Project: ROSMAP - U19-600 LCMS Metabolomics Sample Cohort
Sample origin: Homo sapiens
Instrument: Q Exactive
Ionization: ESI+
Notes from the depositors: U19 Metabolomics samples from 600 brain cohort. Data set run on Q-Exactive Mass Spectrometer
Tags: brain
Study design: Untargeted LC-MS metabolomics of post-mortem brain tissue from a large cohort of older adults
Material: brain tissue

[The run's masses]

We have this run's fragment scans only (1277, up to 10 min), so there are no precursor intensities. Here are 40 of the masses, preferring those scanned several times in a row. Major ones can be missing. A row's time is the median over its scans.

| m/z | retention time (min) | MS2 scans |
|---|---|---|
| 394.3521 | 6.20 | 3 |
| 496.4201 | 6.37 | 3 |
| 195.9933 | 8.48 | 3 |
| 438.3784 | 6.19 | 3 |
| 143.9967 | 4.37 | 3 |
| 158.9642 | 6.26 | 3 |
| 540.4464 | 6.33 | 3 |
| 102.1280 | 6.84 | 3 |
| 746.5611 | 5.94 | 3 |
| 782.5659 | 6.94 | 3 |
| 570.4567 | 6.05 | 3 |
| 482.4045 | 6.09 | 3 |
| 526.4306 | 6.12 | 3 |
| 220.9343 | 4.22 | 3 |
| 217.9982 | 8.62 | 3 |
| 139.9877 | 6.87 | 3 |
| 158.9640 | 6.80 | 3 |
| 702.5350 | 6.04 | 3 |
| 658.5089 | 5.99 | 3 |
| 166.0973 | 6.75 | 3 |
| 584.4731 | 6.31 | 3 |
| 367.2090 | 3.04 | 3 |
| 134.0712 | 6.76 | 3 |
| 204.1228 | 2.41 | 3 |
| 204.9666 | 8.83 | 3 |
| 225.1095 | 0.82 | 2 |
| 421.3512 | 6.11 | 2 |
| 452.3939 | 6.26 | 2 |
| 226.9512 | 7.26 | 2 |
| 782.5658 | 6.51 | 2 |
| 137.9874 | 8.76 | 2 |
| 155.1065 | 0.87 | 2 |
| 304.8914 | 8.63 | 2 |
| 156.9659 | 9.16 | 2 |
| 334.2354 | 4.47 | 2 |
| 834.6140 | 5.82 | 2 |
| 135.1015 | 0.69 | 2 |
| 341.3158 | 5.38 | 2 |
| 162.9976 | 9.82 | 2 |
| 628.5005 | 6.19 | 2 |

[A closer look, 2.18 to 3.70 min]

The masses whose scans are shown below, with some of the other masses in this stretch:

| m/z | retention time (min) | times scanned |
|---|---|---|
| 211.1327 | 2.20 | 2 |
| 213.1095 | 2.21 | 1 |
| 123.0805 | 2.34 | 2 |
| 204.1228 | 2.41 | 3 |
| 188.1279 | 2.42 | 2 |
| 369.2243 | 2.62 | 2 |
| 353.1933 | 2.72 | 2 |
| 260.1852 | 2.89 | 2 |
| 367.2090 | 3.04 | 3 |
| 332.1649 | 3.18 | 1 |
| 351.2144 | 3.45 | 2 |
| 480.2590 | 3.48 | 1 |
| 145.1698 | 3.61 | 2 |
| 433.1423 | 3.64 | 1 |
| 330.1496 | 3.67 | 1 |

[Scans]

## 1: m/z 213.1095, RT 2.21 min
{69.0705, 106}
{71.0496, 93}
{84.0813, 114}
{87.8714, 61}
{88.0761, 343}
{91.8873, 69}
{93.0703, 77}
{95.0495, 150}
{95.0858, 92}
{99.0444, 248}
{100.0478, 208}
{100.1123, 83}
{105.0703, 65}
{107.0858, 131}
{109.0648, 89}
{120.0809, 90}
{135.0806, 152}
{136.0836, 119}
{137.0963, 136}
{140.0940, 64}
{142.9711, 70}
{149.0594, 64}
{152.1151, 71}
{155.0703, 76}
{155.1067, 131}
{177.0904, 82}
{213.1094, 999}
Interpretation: Small ions: 155.0703 C8H11O3+, 120.0809 C8H10N+, 88.0761 C4H10NO+, 71.0496 C4H7O+. No formula scored well. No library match.

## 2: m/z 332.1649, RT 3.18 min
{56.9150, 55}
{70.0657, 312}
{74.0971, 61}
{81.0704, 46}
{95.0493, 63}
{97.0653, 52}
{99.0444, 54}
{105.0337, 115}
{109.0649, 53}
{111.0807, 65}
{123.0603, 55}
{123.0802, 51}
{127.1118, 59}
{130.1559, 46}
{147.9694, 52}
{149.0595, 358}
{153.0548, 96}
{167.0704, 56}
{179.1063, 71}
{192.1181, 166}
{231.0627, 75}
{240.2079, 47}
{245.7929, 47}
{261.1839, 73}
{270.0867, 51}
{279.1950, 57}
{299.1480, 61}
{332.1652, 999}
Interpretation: [M+H]+ of C19H22FNO3; best candidate, uncertain: COc1cc(OCC2CNCCC2c2ccc(F)cc2)ccc1O. A better scan would help confirm this. Estimated probability 0.55.
Structure candidates for C19H22FNO3 [M+H]+, most likely first: COc1cc(OCC2CNCCC2c2ccc(F)cc2)ccc1O (55%); COc1ccc(OCC2CNCCC2c2ccc(F)cc2)cc1O (5%); none of these (40%)
Annotated peaks: m/z 70.0657 C4H8N+; m/z 74.0971 C4H12N+; m/z 81.0704 C6H9+; m/z 95.0493 C6H7O+; m/z 97.0653 C6H9O+; m/z 99.0444 C5H7O2+; m/z 105.0337 C7H5O+; m/z 109.0649 C7H9O+; m/z 111.0807 C7H11O+; m/z 123.0603 C8H8F+; m/z 123.0802 C8H11O+; m/z 127.1118 C8H15O+; m/z 149.0595 C9H9O2+ loss of C10H14FNO; m/z 153.0548 C8H9O3+ loss of C11H14FN; m/z 167.0704 C9H11O3+ loss of C10H12FN; m/z 179.1063 C11H15O2+ loss of C8H8FNO; m/z 192.1181 C12H15FN+ loss of C7H8O3; m/z 332.1652 C19H23FNO3+ precursor

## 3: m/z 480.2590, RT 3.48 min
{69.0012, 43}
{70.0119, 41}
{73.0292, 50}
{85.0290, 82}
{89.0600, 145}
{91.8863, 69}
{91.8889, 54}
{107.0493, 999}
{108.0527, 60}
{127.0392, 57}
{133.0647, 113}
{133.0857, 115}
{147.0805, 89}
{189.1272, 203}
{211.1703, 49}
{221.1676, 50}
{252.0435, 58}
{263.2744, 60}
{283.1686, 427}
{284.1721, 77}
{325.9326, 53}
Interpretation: [M+NH4]+ of C25H34O8; a weak lead is OCC1OC(OC(CCCCc2ccc(O)cc2)CCc2ccc(O)cc2)C(O)C(O)C1O or something close to it. Estimated probability 0.68.
Annotated peaks: m/z 73.0292 C3H5O2+; m/z 85.0290 C4H5O2+; m/z 89.0600 C4H9O2+; m/z 107.0493 C7H7O+; m/z 127.0392 C6H7O3+; m/z 133.0647 C9H9O+; m/z 133.0857 C6H13O3+; m/z 147.0805 C10H11O+; m/z 189.1272 C13H17O+; m/z 211.1703 C13H23O2+; m/z 263.2744 C19H35+; m/z 283.1686 C19H23O2+ loss of C6H15NO6

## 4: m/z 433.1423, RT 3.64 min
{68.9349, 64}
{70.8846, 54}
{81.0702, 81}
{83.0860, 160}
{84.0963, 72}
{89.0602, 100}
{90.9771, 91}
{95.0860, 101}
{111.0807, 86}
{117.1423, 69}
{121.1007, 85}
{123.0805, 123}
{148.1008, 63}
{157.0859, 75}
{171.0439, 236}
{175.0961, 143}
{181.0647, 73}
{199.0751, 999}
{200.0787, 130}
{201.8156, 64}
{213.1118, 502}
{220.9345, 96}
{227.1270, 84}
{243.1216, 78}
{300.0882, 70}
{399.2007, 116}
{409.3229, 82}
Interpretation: Small ions: 157.0859 C8H13O3+, 123.0805 C8H11O+, 111.0807 C7H11O+, 95.0860 C7H11+, 89.0602 C4H9O2+, 83.0860 C6H11+, 81.0702 C6H9+. No formula scored well. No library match.

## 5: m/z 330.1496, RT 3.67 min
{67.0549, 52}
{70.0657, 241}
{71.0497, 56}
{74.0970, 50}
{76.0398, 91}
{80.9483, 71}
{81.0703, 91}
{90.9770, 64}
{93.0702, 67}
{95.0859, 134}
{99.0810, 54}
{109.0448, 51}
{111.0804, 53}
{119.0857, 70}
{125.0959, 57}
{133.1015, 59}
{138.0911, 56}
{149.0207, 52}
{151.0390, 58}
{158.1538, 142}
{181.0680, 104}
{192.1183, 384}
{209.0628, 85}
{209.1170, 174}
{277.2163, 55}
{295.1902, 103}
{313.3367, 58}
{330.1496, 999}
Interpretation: [M+H]+ of C19H20FNO3; best candidate, uncertain: Paroxetine, Fc1ccc(C2CCNCC2COc2ccc3c(c2)OCO3)cc1. Estimated probability 0.56.
Structure candidates for C19H20FNO3 [M+H]+, most likely first: Paroxetine, Fc1ccc(C2CCNCC2COc2ccc3c(c2)OCO3)cc1 (56%); none of these (44%)
Annotated peaks: m/z 67.0549 C5H7+; m/z 70.0657 C4H8N+; m/z 71.0497 C4H7O+; m/z 74.0970 C4H12N+; m/z 76.0398 C2H6NO2+; m/z 81.0703 C6H9+; m/z 95.0859 C7H11+; m/z 99.0810 C6H11O+; m/z 109.0448 C7H6F+; m/z 111.0804 C7H11O+; m/z 119.0857 C9H11+; m/z 125.0959 C8H13O+; m/z 138.0911 C8H12NO+ loss of C11H9FO2; m/z 151.0390 C8H7O3+ loss of C11H14FN; m/z 192.1183 C12H15FN+ loss of C7H6O3; m/z 209.0628 C14H8FN+•; m/z 209.1170 C12H17O3+ loss of C7H4FN; m/z 330.1496 C19H21FNO3+ precursor

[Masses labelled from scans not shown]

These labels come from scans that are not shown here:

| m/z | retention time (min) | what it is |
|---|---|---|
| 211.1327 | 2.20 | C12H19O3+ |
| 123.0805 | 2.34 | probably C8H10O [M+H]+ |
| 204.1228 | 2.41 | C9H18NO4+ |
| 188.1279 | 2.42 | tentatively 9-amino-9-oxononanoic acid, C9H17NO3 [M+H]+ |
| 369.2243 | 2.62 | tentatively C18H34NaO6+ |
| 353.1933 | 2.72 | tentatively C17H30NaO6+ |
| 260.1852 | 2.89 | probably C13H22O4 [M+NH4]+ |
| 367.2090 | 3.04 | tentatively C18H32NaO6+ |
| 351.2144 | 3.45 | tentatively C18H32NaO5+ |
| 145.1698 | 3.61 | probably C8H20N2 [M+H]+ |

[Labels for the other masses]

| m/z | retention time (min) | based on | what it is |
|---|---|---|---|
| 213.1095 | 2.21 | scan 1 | unassigned |
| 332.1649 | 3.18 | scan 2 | tentatively COc1cc(OCC2CNCCC2c2ccc(F)cc2)ccc1O, C19H22FNO3 [M+H]+ |
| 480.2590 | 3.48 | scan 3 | tentatively OCC1OC(OC(CCCCc2ccc(O)cc2)CCc2ccc(O)cc2)C(O)C(O)C1O or an isomer, C25H34O8 [M+NH4]+ |
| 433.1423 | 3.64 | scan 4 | unassigned |
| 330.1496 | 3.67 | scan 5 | tentatively Paroxetine, C19H20FNO3 [M+H]+ |